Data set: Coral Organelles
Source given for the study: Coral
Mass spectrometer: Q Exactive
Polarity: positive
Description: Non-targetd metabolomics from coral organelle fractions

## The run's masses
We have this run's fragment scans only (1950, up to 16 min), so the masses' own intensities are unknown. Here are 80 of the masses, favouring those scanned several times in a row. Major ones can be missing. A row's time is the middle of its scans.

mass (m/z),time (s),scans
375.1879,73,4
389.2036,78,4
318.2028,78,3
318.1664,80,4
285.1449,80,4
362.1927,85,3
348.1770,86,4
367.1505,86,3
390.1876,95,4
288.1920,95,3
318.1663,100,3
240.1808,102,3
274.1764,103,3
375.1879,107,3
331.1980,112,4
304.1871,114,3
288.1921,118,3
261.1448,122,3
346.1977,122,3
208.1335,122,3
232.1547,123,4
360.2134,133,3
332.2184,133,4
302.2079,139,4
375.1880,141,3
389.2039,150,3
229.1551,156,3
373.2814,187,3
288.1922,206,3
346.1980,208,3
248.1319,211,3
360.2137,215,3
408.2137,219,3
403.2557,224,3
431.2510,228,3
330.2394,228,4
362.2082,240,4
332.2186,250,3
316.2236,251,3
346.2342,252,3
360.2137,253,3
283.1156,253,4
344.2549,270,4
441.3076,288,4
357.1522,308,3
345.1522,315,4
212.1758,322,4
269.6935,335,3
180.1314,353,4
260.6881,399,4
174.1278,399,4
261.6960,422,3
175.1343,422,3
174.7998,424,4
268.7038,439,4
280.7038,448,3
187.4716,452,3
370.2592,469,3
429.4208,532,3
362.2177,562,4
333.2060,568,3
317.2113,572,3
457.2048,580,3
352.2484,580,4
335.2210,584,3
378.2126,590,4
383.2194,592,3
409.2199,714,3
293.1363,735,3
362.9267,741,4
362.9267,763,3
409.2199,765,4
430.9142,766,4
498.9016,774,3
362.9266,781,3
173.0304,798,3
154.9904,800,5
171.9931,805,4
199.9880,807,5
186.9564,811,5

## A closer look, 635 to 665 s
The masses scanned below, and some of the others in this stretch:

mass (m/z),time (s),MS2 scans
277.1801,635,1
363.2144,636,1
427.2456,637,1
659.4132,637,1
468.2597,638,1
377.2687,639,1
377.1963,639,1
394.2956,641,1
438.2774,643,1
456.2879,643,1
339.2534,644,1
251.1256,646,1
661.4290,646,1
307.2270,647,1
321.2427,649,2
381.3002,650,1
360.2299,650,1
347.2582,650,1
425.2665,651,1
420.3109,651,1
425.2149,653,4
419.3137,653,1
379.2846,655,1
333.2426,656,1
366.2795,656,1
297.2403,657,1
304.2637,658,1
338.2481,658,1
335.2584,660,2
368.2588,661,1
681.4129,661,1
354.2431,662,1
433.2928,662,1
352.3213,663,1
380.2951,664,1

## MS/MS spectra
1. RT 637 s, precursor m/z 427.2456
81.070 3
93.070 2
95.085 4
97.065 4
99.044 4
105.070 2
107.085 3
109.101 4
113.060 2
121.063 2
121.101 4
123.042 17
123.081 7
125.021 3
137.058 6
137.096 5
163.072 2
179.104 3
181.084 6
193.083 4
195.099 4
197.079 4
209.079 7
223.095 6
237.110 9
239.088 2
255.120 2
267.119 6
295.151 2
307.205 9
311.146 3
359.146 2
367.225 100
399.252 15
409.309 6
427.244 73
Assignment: Ion C24H36NaO5+, likely [M+Na]+ of C24H36O5; structure open.
Annotated peaks:
95.085 = C7H11+
97.065 = C6H9O+
109.101 = C8H13+
123.042 = C5H8NaO2+
123.081 = C8H11O+
137.058 = C6H10NaO2+
137.096 = C9H13O+
181.084 = C8H14NaO3+
197.079 = C8H14NaO4+
209.079 = C9H14NaO4+
223.095 = C10H16NaO4+
237.110 = C11H18NaO4+
367.225 = C22H32NaO3+ (C2H4O2 lost)
399.252 = C23H36NaO4+ (CO lost)
427.244 = precursor

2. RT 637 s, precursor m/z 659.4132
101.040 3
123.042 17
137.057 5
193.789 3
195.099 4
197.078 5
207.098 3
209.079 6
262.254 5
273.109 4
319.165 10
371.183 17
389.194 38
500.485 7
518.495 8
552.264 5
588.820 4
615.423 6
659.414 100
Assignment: Tentative composition C36H60NaO9+.
Annotated peaks:
123.042 = C5H8NaO2+
137.057 = C6H10NaO2+
195.099 = C9H16NaO3+
209.079 = C9H14NaO4+
273.109 = C14H18NaO4+
371.183 = C20H28NaO5+
389.194 = C20H30NaO6+
615.423 = C35H60NaO7+ (CO2 lost)
659.414 = precursor

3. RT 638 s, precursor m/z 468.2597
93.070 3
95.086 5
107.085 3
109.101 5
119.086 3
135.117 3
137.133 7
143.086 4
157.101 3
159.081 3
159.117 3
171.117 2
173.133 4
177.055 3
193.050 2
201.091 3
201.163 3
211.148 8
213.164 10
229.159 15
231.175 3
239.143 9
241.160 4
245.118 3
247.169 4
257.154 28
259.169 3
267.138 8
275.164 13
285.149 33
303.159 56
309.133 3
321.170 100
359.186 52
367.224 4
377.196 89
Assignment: Ion C24H38NO8+, likely [M+NH4]+ of C24H34O8; structure open.
Annotated peaks:
95.086 = C7H11+
109.101 = C8H13+
137.133 = C10H17+
143.086 = C11H11+
211.148 = C16H19+
213.164 = C16H21+
229.159 = C16H21O+
239.143 = C17H19O+
241.160 = C17H21O+
257.154 = C17H21O2+
275.164 = C17H23O3+
303.159 = C18H23O4+
321.170 = C18H25O5+
359.186 = C21H27O5+
377.196 = C21H29O6+ (C3H9NO2 lost)

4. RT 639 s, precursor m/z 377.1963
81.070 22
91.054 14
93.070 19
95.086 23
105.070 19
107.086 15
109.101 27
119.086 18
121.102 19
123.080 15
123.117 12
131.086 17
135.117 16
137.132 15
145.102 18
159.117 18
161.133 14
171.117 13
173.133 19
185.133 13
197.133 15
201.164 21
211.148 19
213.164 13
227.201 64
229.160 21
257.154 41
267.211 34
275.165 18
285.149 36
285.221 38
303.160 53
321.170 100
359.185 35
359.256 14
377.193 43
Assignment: The ion is C21H29O6+.
Annotated peaks:
81.070 = C6H9+
91.054 = C7H7+
93.070 = C7H9+
95.086 = C7H11+
105.070 = C8H9+
107.086 = C8H11+
109.101 = C8H13+
119.086 = C9H11+
121.102 = C9H13+
123.080 = C8H11O+
123.117 = C9H15+
131.086 = C10H11+
135.117 = C10H15+
137.132 = C10H17+
145.102 = C11H13+
159.117 = C12H15+
161.133 = C12H17+
171.117 = C13H15+
173.133 = C13H17+
185.133 = C14H17+
197.133 = C15H17+
201.164 = C15H21+
211.148 = C16H19+
213.164 = C16H21+
229.160 = C16H21O+
257.154 = C17H21O2+
275.165 = C17H23O3+
285.149 = C18H21O3+ (C3H8O3 lost)
303.160 = C18H23O4+ (C3H6O2 lost)
321.170 = C18H25O5+ (C3H4O lost)
359.185 = C21H27O5+ (H2O lost)
377.193 = precursor

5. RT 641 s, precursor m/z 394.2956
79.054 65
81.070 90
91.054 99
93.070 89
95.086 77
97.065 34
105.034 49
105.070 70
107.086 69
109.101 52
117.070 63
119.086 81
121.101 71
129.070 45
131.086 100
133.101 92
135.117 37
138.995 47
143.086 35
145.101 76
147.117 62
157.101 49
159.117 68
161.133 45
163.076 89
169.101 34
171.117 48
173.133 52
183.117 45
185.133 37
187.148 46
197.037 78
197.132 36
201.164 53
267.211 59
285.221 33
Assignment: The ion is C23H40NO4+.
Annotated peaks:
79.054 = C6H7+
81.070 = C6H9+
91.054 = C7H7+
93.070 = C7H9+
95.086 = C7H11+
97.065 = C6H9O+
105.034 = C7H5O+
105.070 = C8H9+
107.086 = C8H11+
109.101 = C8H13+
117.070 = C9H9+
119.086 = C9H11+
121.101 = C9H13+
129.070 = C10H9+
131.086 = C10H11+
133.101 = C10H13+
135.117 = C10H15+
143.086 = C11H11+
145.101 = C11H13+
147.117 = C11H15+
157.101 = C12H13+
159.117 = C12H15+
161.133 = C12H17+
163.076 = C10H11O2+
169.101 = C13H13+
171.117 = C13H15+
173.133 = C13H17+
183.117 = C14H15+
185.133 = C14H17+
187.148 = C14H19+
197.132 = C15H17+
201.164 = C15H21+
267.211 = C20H27+
285.221 = C20H29O+

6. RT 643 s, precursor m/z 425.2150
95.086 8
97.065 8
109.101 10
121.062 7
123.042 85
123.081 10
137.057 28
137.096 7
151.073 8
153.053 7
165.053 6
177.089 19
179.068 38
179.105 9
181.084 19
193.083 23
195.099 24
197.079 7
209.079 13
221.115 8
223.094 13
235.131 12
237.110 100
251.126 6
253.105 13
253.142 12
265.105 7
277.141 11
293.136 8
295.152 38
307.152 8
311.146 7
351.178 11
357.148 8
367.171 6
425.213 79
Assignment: Ion C20H34NaO8+, likely [M+Na]+ of C20H34O8; structure open.
Annotated peaks:
95.086 = C7H11+
97.065 = C6H9O+
109.101 = C8H13+
121.062 = C6H10NaO+
123.042 = C5H8NaO2+
123.081 = C8H11O+
137.057 = C6H10NaO2+
137.096 = C9H13O+
151.073 = C7H12NaO2+
153.053 = C6H10NaO3+
165.053 = C7H10NaO3+
177.089 = C9H14NaO2+
179.068 = C8H12NaO3+
179.105 = C9H16NaO2+
181.084 = C8H14NaO3+
193.083 = C9H14NaO3+
195.099 = C9H16NaO3+
197.079 = C8H14NaO4+
209.079 = C9H14NaO4+
221.115 = C11H18NaO3+
223.094 = C10H16NaO4+
235.131 = C12H20NaO3+
237.110 = C11H18NaO4+
251.126 = C12H20NaO4+
253.105 = C11H18NaO5+
253.142 = C12H22NaO4+
265.105 = C12H18NaO5+
277.141 = C14H22NaO4+
293.136 = C14H22NaO5+
295.152 = C14H24NaO5+
307.152 = C15H24NaO5+
311.146 = C14H24NaO6+
351.178 = C17H28NaO6+ (C3H6O2 lost)
425.213 = precursor

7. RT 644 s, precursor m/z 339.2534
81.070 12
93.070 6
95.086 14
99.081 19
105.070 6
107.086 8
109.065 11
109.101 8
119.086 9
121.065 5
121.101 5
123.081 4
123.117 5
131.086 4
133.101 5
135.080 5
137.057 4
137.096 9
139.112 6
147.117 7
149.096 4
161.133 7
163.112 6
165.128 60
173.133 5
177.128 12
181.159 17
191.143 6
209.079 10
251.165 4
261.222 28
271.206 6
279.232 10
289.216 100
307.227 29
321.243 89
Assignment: The ion is C20H35O4+.
Annotated peaks:
81.070 = C6H9+
93.070 = C7H9+
95.086 = C7H11+
99.081 = C6H11O+
105.070 = C8H9+
107.086 = C8H11+
109.065 = C7H9O+
109.101 = C8H13+
119.086 = C9H11+
121.065 = C8H9O+
121.101 = C9H13+
123.117 = C9H15+
131.086 = C10H11+
133.101 = C10H13+
135.080 = C9H11O+
137.096 = C9H13O+
139.112 = C9H15O+
147.117 = C11H15+
161.133 = C12H17+
163.112 = C11H15O+
165.128 = C11H17O+
173.133 = C13H17+
177.128 = C12H17O+
181.159 = C12H21O+
191.143 = C13H19O+
251.165 = C15H23O3+ (C5H12O lost)
261.222 = C18H29O+ (C2H6O3 lost)
271.206 = C19H27O+
279.232 = C18H31O2+ (C2H4O2 lost)
289.216 = C19H29O2+
307.227 = C19H31O3+ (CH4O lost)
321.243 = C20H33O3+ (H2O lost)

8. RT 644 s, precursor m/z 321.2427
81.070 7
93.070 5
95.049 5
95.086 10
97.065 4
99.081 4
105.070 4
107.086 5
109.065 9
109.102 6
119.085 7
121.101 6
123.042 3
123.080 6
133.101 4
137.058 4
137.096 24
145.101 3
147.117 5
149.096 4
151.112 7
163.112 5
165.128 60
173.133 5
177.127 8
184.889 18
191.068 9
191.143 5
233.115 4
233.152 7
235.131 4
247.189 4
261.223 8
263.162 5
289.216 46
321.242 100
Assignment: The ion is C20H33O3+.
Annotated peaks:
81.070 = C6H9+
93.070 = C7H9+
95.049 = C6H7O+
95.086 = C7H11+
97.065 = C6H9O+
99.081 = C6H11O+
105.070 = C8H9+
107.086 = C8H11+
109.065 = C7H9O+
109.102 = C8H13+
119.085 = C9H11+
121.101 = C9H13+
123.080 = C8H11O+
133.101 = C10H13+
137.096 = C9H13O+
145.101 = C11H13+
147.117 = C11H15+
149.096 = C10H13O+
151.112 = C10H15O+
163.112 = C11H15O+
165.128 = C11H17O+
173.133 = C13H17+
177.127 = C12H17O+
191.143 = C13H19O+
289.216 = C19H29O2+ (CH4O lost)
321.242 = precursor

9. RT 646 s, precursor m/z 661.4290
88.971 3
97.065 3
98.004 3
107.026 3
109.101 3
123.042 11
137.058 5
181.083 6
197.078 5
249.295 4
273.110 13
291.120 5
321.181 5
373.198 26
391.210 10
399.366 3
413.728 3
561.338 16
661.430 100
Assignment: Tentative composition C36H62NaO9+.
Annotated peaks:
97.065 = C6H9O+
109.101 = C8H13+
123.042 = C5H8NaO2+
137.058 = C6H10NaO2+
181.083 = C8H14NaO3+
273.110 = C14H18NaO4+
291.120 = C14H20NaO5+
373.198 = C20H30NaO5+
391.210 = C20H32NaO6+
661.430 = precursor

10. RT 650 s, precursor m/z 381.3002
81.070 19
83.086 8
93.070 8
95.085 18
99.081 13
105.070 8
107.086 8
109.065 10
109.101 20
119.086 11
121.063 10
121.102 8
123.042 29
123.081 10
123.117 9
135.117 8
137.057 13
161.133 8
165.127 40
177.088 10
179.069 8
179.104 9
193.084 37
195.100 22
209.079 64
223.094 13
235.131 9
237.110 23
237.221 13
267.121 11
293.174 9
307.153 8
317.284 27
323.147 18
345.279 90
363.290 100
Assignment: The ion is C23H41O4+.
Annotated peaks:
81.070 = C6H9+
83.086 = C6H11+
93.070 = C7H9+
95.085 = C7H11+
99.081 = C6H11O+
105.070 = C8H9+
107.086 = C8H11+
109.065 = C7H9O+
109.101 = C8H13+
119.086 = C9H11+
121.102 = C9H13+
123.081 = C8H11O+
123.117 = C9H15+
135.117 = C10H15+
161.133 = C12H17+
165.127 = C11H17O+
237.221 = C16H29O+
317.284 = C22H37O+ (CH2O2 + H2O lost)
345.279 = C23H37O2+ (2 H2O lost)
363.290 = C23H39O3+ (H2O lost)

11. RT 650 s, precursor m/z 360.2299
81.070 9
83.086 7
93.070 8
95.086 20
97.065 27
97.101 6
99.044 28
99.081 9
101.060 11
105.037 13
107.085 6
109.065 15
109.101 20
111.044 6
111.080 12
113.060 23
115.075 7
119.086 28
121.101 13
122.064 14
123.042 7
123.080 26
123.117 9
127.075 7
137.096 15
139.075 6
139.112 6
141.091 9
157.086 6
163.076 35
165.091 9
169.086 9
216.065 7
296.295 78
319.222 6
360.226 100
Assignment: Fragments with one fitting formula: 165.091 C10H13O2+, 157.086 C8H13O3+, 141.091 C8H13O2+, 139.112 C9H15O+, 137.096 C9H13O+, 127.075 C7H11O2+, 123.117 C9H15+, 123.080 C8H11O+, 121.101 C9H13+, 119.086 C9H11+, 115.075 C6H11O2+, 113.060 C6H9O2+, 111.080 C7H11O+, 111.044 C6H7O2+, 109.101 C8H13+, 109.065 C7H9O+, 107.085 C8H11+, 101.060 C5H9O2+, 99.081 C6H11O+, 99.044 C5H7O2+, 97.101 C7H13+, 97.065 C6H9O+, 95.086 C7H11+, 93.070 C7H9+, 83.086 C6H11+, 81.070 C6H9+.

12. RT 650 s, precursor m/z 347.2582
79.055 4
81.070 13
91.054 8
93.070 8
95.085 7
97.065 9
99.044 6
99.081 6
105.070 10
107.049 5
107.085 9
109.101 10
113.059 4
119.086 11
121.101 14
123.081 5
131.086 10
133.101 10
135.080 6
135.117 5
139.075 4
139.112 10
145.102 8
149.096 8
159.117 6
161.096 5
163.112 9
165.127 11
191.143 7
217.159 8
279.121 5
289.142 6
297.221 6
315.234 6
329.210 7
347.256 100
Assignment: The ion is C22H35O3+.
Annotated peaks:
79.055 = C6H7+
81.070 = C6H9+
91.054 = C7H7+
93.070 = C7H9+
95.085 = C7H11+
97.065 = C6H9O+
99.044 = C5H7O2+
99.081 = C6H11O+
105.070 = C8H9+
107.049 = C7H7O+
107.085 = C8H11+
109.101 = C8H13+
113.059 = C6H9O2+
119.086 = C9H11+
121.101 = C9H13+
123.081 = C8H11O+
131.086 = C10H11+
133.101 = C10H13+
135.080 = C9H11O+
135.117 = C10H15+
139.075 = C8H11O2+
139.112 = C9H15O+
145.102 = C11H13+
149.096 = C10H13O+
159.117 = C12H15+
161.096 = C11H13O+
163.112 = C11H15O+
165.127 = C11H17O+
191.143 = C13H19O+
217.159 = C15H21O+
297.221 = C21H29O+
347.256 = precursor

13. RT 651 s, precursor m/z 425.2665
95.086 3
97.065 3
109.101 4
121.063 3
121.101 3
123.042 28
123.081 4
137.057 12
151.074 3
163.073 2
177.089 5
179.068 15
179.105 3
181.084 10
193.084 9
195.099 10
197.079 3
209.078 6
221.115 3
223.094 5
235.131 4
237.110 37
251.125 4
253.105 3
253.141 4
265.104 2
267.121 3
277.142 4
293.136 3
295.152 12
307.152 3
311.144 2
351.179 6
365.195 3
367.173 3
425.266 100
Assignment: The ion is C25H38NaO4+. Another ion of the same compound would help confirm this.
Annotated peaks:
95.086 = C7H11+
97.065 = C6H9O+
109.101 = C8H13+
121.063 = C6H10NaO+
121.101 = C9H13+
123.042 = C5H8NaO2+
123.081 = C8H11O+
137.057 = C6H10NaO2+
151.074 = C7H12NaO2+
163.073 = C8H12NaO2+
177.089 = C9H14NaO2+
179.068 = C8H12NaO3+
179.105 = C9H16NaO2+
181.084 = C8H14NaO3+
193.084 = C9H14NaO3+
195.099 = C9H16NaO3+
197.079 = C8H14NaO4+
209.078 = C9H14NaO4+
221.115 = C11H18NaO3+
223.094 = C10H16NaO4+
235.131 = C12H20NaO3+
237.110 = C11H18NaO4+
251.125 = C12H20NaO4+
253.141 = C12H22NaO4+
277.142 = C14H22NaO4+
425.266 = precursor

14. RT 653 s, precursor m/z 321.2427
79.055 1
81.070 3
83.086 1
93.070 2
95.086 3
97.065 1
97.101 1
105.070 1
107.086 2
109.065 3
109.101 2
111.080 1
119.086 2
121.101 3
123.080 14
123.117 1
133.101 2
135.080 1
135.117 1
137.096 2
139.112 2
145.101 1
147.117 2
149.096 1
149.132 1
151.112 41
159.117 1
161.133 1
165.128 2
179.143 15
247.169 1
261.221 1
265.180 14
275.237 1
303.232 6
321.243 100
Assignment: The ion is C20H33O3+.
Annotated peaks:
81.070 = C6H9+
93.070 = C7H9+
95.086 = C7H11+
107.086 = C8H11+
109.065 = C7H9O+
109.101 = C8H13+
119.086 = C9H11+
121.101 = C9H13+
123.080 = C8H11O+
137.096 = C9H13O+
147.117 = C11H15+
151.112 = C10H15O+
165.128 = C11H17O+
179.143 = C12H19O+
265.180 = C16H25O3+ (C4H8 lost)
303.232 = C20H31O2+ (H2O lost)
321.243 = precursor

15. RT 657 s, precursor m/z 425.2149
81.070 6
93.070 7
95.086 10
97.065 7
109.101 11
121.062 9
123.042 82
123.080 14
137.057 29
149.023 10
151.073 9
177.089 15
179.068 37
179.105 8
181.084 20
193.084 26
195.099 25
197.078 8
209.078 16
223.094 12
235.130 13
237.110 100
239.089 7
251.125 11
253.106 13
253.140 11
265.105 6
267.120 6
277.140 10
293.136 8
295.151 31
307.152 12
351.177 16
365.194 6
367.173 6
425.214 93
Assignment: Ion C20H34NaO8+, likely [M+Na]+ of C20H34O8; structure open.
Annotated peaks:
81.070 = C6H9+
93.070 = C7H9+
95.086 = C7H11+
97.065 = C6H9O+
109.101 = C8H13+
121.062 = C6H10NaO+
123.042 = C5H8NaO2+
123.080 = C8H11O+
137.057 = C6H10NaO2+
149.023 = C8H5O3+
151.073 = C7H12NaO2+
177.089 = C9H14NaO2+
179.068 = C8H12NaO3+
179.105 = C9H16NaO2+
181.084 = C8H14NaO3+
193.084 = C9H14NaO3+
195.099 = C9H16NaO3+
197.078 = C8H14NaO4+
209.078 = C9H14NaO4+
223.094 = C10H16NaO4+
235.130 = C12H20NaO3+
237.110 = C11H18NaO4+
239.089 = C10H16NaO5+
251.125 = C12H20NaO4+
253.140 = C12H22NaO4+
265.105 = C12H18NaO5+
293.136 = C14H22NaO5+
295.151 = C14H24NaO5+
307.152 = C15H24NaO5+
351.177 = C17H28NaO6+ (C3H6O2 lost)
365.194 = C18H30NaO6+ (C2H4O2 lost)
367.173 = C17H28NaO7+ (C3H6O lost)
425.214 = precursor

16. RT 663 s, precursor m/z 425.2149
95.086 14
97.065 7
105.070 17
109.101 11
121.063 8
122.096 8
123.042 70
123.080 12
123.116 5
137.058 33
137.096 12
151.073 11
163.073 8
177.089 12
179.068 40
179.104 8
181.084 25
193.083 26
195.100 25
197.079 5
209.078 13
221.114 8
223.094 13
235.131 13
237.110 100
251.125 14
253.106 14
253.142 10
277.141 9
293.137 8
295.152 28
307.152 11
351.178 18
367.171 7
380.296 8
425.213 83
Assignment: Ion C20H34NaO8+, likely [M+Na]+ of C20H34O8; structure open.
Annotated peaks:
95.086 = C7H11+
97.065 = C6H9O+
105.070 = C8H9+
109.101 = C8H13+
121.063 = C6H10NaO+
123.042 = C5H8NaO2+
123.080 = C8H11O+
123.116 = C9H15+
137.058 = C6H10NaO2+
137.096 = C9H13O+
151.073 = C7H12NaO2+
163.073 = C8H12NaO2+
177.089 = C9H14NaO2+
179.068 = C8H12NaO3+
179.104 = C9H16NaO2+
181.084 = C8H14NaO3+
193.083 = C9H14NaO3+
195.100 = C9H16NaO3+
197.079 = C8H14NaO4+
209.078 = C9H14NaO4+
221.114 = C11H18NaO3+
223.094 = C10H16NaO4+
235.131 = C12H20NaO3+
237.110 = C11H18NaO4+
251.125 = C12H20NaO4+
253.106 = C11H18NaO5+
253.142 = C12H22NaO4+
277.141 = C14H22NaO4+
295.152 = C14H24NaO5+
307.152 = C15H24NaO5+
351.178 = C17H28NaO6+ (C3H6O2 lost)
425.213 = precursor

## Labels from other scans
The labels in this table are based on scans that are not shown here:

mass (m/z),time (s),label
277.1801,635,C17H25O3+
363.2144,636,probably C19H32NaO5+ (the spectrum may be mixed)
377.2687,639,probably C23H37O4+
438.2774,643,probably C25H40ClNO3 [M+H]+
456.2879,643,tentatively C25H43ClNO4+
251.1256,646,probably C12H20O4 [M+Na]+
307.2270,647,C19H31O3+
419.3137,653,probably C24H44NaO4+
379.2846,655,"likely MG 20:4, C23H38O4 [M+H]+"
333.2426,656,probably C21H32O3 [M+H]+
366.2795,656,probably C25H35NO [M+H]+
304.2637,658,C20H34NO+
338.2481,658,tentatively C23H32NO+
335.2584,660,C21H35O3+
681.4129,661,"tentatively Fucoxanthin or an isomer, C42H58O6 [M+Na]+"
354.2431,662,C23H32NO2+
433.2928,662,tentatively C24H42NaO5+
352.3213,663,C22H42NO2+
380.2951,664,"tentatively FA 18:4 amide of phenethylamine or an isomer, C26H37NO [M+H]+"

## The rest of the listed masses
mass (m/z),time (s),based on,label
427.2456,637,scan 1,probably C24H36O5 [M+Na]+
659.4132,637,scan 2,tentatively C36H60NaO9+
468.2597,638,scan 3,probably C24H34O8 [M+NH4]+
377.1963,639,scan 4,C21H29O6+
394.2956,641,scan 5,C23H40NO4+
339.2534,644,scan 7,C20H35O4+
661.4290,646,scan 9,tentatively C36H62NaO9+
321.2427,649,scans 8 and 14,C20H33O3+
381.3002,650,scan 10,C23H41O4+
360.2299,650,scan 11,unknown
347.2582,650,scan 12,C22H35O3+
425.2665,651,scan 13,probably C25H38NaO4+
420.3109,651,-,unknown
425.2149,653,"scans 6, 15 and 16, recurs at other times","probably C20H34O8 [M+Na]+ (perhaps background, or a peak's tail)"
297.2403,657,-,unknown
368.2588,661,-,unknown